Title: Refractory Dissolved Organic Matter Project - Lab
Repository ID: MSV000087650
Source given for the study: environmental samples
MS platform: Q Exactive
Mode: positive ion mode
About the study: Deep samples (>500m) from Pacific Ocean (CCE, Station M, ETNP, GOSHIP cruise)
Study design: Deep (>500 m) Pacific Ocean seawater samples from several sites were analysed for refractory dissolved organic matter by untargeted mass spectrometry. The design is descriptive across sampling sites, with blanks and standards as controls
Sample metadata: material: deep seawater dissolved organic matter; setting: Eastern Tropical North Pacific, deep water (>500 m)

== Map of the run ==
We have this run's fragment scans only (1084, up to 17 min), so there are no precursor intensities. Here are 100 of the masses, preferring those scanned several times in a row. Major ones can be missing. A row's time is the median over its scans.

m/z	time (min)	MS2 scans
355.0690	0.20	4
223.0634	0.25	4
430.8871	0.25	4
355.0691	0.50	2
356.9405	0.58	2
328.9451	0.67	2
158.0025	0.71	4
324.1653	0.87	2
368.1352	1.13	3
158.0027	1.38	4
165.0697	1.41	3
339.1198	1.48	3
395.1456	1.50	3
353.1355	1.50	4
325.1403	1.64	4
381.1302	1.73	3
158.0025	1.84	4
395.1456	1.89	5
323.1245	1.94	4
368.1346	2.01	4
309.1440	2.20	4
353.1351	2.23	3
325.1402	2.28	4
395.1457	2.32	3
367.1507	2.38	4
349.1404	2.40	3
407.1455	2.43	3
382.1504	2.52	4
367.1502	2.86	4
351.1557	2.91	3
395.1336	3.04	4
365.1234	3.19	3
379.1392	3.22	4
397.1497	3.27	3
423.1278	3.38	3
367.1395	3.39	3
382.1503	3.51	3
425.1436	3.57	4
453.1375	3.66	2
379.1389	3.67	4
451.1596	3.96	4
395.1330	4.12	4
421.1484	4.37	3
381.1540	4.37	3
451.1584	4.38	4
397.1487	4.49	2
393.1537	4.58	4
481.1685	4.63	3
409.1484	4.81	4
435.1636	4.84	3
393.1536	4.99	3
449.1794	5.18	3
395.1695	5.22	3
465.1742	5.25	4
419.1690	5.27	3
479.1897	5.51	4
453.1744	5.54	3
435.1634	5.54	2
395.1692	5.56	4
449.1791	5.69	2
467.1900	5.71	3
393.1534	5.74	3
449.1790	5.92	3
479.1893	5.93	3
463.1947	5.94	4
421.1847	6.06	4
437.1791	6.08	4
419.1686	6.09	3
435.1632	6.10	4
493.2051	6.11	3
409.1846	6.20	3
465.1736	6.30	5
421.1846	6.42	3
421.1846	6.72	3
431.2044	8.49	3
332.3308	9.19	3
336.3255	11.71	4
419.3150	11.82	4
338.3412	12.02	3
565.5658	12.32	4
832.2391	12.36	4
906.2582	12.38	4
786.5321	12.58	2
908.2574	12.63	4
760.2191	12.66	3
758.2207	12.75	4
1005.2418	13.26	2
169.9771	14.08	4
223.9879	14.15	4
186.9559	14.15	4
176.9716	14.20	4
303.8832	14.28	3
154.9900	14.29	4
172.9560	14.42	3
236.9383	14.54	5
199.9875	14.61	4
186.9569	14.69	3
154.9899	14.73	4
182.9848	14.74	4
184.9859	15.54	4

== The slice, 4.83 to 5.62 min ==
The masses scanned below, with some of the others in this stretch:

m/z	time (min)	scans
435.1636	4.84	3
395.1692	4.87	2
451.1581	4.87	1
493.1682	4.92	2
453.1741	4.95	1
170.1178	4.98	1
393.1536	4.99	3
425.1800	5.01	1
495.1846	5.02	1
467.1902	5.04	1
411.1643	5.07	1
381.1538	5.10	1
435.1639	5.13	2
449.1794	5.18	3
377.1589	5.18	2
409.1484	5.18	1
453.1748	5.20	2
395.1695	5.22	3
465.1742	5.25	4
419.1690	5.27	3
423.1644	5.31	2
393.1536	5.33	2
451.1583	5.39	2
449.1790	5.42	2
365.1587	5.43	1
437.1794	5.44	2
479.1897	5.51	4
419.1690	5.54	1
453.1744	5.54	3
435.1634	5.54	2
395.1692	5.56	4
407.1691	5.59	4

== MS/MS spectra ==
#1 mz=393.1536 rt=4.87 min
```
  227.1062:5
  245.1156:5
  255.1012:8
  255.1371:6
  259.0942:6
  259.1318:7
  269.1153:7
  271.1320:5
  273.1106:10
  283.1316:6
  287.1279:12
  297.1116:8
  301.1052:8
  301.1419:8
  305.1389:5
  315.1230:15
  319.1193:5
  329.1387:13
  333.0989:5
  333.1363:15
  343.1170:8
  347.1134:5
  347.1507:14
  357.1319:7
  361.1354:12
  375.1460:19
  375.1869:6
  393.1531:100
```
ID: Likely formula C20H24O8 ([M+H]+, ion C20H25O8+).

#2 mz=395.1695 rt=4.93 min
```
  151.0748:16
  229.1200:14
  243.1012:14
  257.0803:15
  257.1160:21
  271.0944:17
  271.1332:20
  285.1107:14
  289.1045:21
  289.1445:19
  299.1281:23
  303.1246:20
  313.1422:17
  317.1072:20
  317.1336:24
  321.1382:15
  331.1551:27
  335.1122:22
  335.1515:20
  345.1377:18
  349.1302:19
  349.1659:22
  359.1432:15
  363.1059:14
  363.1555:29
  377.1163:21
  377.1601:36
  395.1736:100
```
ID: Ion formula C20H27O8+; adduct and structure open. This scan alone may not settle the call.

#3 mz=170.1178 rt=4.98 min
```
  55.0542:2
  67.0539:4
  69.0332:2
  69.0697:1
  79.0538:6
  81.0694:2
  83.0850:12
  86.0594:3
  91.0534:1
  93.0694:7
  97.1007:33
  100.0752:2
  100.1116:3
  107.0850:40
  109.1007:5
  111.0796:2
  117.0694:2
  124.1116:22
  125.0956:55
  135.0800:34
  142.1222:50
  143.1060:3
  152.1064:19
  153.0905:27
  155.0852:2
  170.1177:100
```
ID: Ion formula C9H16NO2+; adduct and structure open.
Candidates for C9H17NO3 [M+H-H2O]+, with the chance of each:
9-amino-9-oxononanoic acid, NC(=O)CCCCCCCC(=O)O (0.10)
none of these (0.90)
Peak formulas, by exact mass:
170.1177: C9H16NO2+ precursor
153.0905: C9H13O2+ (loss of NH3)
152.1064: C9H14NO+ (loss of H2O)
143.1060: C8H15O2+ (loss of HCN)
142.1222: C8H16NO+ (loss of CO)
135.0800: C9H11O+ (loss of H2O + NH3)
125.0956: C8H13O+ (loss of CH3NO)
124.1116: C8H14N+ (loss of CH2O2)
109.1007: C8H13+ (loss of CH3NO2)
107.0850: C8H11+ (loss of CH5NO2)
100.1116: C6H14N+ (loss of C3H2O2)
100.0752: C5H10NO+ (loss of C4H6O)
97.1007: C7H13+ (loss of C2H3NO2)
93.0694: C7H9+ (loss of C2H7NO2)
86.0594: C4H8NO+ (loss of C5H8O)
83.0850: C6H11+ (loss of C3H5NO2)
81.0694: C6H9+ (loss of C3H7NO2)
79.0538: C6H7+ (loss of C3H9NO2)
67.0539: C5H7+ (loss of C4H9NO2)

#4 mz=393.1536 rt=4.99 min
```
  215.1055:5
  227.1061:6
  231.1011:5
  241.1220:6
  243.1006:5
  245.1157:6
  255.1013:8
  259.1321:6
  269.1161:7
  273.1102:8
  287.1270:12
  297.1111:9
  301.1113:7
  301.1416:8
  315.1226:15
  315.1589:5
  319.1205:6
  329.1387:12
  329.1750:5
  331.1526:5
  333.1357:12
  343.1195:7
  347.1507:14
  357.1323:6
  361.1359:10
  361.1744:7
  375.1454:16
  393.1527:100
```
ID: Likely formula C20H24O8 ([M+H]+, ion C20H25O8+).

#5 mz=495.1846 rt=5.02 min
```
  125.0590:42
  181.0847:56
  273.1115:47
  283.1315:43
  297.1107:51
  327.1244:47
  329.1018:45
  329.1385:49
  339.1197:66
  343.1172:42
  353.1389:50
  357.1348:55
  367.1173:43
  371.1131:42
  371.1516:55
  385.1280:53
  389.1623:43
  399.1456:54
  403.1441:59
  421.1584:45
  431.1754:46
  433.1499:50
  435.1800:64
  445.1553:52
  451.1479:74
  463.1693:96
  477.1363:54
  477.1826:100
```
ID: Tentative composition C24H31O11+. This scan alone may not settle the call.

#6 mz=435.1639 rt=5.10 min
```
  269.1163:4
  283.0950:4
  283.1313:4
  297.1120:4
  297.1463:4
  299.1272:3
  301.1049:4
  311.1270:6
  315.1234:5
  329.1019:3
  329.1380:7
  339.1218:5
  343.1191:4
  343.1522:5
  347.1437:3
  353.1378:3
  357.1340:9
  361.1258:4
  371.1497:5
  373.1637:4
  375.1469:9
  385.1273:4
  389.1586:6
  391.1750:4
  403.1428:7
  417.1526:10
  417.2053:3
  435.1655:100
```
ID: Ion formula C22H27O9+; adduct and structure open. This scan alone may not settle the call.
Peak formulas, by exact mass:
435.1655: C22H27O9+ precursor
417.1526: C22H25O8+ (loss of H2O)
389.1586: C21H25O7+ (loss of CH2O2)
385.1273: C21H21O7+
373.1637: C21H25O6+ (loss of CH2O3)
361.1258: C19H21O7+ (loss of C3H6O2)
353.1378: C21H21O5+
343.1522: C20H23O5+ (loss of C2H4O4)
339.1218: C20H19O5+
329.1380: C19H21O5+ (loss of C3H6O4)
311.1270: C19H19O4+ (loss of C3H8O5)
301.1049: C17H17O5+ (loss of C5H10O4)
299.1272: C18H19O4+ (loss of C4H8O5)
297.1463: C19H21O3+ (loss of C3H6O6)
283.1313: C18H19O3+ (loss of C4H8O6)
283.0950: C17H15O4+ (loss of C5H12O5)
269.1163: C17H17O3+ (loss of C5H10O6)

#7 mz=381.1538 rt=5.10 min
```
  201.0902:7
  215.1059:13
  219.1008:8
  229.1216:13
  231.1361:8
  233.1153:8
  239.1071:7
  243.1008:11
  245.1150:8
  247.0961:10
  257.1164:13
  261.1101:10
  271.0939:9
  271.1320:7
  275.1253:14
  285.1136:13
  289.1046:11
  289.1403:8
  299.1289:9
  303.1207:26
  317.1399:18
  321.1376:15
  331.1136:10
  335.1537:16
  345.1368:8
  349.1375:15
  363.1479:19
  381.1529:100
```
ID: Likely formula C19H24O8 ([M+H]+, ion C19H25O8+).

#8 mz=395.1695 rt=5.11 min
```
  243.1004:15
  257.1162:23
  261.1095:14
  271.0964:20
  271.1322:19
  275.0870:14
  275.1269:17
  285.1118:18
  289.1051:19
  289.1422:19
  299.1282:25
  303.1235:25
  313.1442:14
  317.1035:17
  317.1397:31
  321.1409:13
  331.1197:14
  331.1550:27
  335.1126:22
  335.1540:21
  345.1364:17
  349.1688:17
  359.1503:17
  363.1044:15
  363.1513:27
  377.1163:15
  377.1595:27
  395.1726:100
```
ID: Likely formula C20H26O8 ([M+H]+, ion C20H27O8+).

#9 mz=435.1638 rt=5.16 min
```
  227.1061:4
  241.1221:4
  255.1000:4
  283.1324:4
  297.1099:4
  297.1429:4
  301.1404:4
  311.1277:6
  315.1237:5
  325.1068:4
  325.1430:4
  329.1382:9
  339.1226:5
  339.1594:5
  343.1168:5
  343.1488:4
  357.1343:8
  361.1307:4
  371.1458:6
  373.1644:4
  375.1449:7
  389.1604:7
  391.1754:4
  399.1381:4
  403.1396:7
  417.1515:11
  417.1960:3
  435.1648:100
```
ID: Ion formula C22H27O9+; adduct and structure open. This scan alone may not settle the call.

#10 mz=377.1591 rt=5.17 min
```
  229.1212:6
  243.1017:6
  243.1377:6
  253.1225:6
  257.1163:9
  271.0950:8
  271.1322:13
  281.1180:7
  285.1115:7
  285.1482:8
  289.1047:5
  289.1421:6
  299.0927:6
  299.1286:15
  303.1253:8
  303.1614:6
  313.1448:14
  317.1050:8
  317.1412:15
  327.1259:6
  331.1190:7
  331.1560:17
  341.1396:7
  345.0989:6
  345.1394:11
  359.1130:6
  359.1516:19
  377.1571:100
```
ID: Appears at about the same time as scan 8, and together they fit one molecule, C20H26O8, as [M+H]+ there and [M+H-H2O]+ here. The ion is then C20H25O7+.

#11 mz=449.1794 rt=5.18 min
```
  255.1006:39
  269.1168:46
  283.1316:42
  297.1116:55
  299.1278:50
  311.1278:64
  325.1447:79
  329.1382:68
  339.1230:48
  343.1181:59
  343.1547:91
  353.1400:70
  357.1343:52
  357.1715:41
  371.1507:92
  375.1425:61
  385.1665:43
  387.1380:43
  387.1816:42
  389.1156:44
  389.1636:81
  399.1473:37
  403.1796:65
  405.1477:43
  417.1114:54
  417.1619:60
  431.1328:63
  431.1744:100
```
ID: Tentative composition C23H29O9+. This scan alone may not settle the call.

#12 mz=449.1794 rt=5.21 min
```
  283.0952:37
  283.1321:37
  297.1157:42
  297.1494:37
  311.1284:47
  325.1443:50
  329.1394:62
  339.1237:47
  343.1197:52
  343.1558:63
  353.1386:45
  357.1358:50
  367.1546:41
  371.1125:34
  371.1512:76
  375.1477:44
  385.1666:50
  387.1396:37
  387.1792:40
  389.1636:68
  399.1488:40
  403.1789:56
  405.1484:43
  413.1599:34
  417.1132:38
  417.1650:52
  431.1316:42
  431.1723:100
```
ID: Tentative composition C23H29O9+. This scan alone may not settle the call.

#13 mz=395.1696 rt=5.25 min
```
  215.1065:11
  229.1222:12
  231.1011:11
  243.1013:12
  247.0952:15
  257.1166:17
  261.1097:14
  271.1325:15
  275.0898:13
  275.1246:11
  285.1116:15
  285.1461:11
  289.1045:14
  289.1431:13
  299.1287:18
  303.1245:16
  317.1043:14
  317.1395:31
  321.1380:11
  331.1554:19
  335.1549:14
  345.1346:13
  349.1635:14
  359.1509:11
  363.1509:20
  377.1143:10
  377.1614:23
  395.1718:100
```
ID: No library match. Formula: undetermined. Neutral losses: CH2O2 to 349.1635, C6H12O6 to 215.1065.

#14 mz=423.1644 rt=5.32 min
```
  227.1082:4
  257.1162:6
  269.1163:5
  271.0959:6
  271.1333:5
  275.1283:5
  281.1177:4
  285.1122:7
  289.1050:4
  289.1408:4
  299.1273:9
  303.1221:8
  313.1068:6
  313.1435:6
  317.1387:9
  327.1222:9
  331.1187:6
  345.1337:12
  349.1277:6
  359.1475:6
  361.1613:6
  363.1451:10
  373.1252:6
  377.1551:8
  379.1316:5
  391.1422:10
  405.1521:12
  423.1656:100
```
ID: Likely formula C21H26O9 ([M+H]+, ion C21H27O9+).
Peak formulas, by exact mass:
423.1656: C21H27O9+ precursor
405.1521: C21H25O8+ (loss of H2O)
359.1475: C20H23O6+ (loss of CH2O2 + H2O)
349.1277: C18H21O7+ (loss of C3H6O2)
327.1222: C19H19O5+
313.1068: C18H17O5+
303.1221: C17H19O5+ (loss of C4H8O4)
299.1273: C18H19O4+ (loss of C3H8O5)
289.1050: C16H17O5+ (loss of C5H10O4)
271.0959: C16H15O4+ (loss of C5H12O5)
269.1163: C17H17O3+ (loss of C4H10O6)
257.1162: C16H17O3+ (loss of C5H10O6)

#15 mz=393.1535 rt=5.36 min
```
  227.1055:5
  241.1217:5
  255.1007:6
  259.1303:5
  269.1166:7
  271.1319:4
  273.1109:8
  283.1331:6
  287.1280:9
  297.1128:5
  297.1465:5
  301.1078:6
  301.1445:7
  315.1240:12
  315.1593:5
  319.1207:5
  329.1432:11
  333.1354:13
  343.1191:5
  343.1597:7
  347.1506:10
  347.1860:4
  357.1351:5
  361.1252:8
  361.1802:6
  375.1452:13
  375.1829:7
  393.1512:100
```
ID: Ion formula C20H25O8+; adduct and structure open. This scan alone may not settle the call.

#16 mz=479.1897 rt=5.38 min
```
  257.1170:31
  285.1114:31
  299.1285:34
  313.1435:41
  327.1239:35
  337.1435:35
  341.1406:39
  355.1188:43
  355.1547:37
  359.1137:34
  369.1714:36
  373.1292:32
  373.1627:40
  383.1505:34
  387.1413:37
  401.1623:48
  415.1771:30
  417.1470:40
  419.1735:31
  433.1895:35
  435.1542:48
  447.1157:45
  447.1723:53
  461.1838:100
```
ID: Tentative composition C24H31O10+. This scan alone may not settle the call.

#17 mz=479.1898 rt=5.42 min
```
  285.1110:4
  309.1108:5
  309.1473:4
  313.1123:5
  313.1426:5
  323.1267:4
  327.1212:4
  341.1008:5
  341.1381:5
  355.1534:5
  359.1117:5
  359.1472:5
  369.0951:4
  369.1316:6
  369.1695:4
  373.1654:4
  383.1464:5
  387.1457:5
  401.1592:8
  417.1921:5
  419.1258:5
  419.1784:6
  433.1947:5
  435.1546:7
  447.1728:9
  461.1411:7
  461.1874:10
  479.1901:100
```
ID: Tentative composition C24H31O10+.

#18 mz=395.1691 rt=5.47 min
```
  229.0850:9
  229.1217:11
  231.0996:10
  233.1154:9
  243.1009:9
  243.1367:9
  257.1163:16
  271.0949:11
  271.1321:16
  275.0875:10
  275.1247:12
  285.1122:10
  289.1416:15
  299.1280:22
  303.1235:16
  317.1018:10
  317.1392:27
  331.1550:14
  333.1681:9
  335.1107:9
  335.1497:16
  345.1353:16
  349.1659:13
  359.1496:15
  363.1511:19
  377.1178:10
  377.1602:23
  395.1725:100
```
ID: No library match. Formula: undetermined. Neutral losses: C6H10O5 to 233.1154.

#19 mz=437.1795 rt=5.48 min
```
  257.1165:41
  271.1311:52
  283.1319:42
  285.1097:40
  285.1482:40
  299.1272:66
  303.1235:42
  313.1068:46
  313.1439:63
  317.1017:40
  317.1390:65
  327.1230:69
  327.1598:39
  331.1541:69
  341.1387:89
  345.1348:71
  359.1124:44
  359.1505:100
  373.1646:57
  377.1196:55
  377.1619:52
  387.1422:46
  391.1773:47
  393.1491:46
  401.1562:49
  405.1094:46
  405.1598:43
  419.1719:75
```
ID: Ion formula C22H29O9+; adduct and structure open. This scan alone may not settle the call.

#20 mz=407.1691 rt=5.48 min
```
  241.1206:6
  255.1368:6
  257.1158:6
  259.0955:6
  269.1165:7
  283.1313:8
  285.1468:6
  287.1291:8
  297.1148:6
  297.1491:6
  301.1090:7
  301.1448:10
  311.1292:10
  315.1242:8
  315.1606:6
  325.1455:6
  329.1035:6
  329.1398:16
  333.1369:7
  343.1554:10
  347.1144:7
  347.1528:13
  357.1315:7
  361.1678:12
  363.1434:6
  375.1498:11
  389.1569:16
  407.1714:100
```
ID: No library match. Formula: undetermined. Neutral losses: H2O to 389.1569.

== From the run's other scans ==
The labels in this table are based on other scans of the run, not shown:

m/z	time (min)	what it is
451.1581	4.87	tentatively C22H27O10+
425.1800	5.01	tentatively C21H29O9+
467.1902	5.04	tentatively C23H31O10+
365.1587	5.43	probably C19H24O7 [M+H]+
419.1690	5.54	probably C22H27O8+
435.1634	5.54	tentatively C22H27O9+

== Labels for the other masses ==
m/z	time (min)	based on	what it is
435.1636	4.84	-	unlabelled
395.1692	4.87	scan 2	probably C20H27O8+
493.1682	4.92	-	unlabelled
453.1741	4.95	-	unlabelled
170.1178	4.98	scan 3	C9H16NO2+
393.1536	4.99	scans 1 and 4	probably C20H24O8 [M+H]+
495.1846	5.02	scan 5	tentatively C24H31O11+
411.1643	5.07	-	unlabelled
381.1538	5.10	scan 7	probably C19H24O8 [M+H]+
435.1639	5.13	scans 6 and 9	probably C22H27O9+
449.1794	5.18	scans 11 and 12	tentatively C23H29O9+
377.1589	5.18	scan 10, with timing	probably [M+H-H2O]+ of the molecule that gives 395.1695 (C20H26O8)
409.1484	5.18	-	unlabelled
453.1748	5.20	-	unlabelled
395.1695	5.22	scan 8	probably C20H26O8 [M+H]+
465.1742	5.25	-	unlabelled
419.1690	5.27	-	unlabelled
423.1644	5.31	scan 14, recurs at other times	probably C21H26O9 [M+H]+ (perhaps background, or a peak's tail)
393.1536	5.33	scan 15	probably C20H25O8+
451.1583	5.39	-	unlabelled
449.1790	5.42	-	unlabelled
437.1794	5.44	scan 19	probably C22H29O9+
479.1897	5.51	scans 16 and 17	tentatively C24H31O10+
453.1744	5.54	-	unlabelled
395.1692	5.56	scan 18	unlabelled
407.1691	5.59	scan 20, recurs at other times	unlabelled (perhaps background, or a peak's tail)

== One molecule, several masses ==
- At 5.22 min, 2 masses probably come from one molecule, C20H26O8: 395.1695 [M+H]+ and 377.1589 [M+H-H2O]+.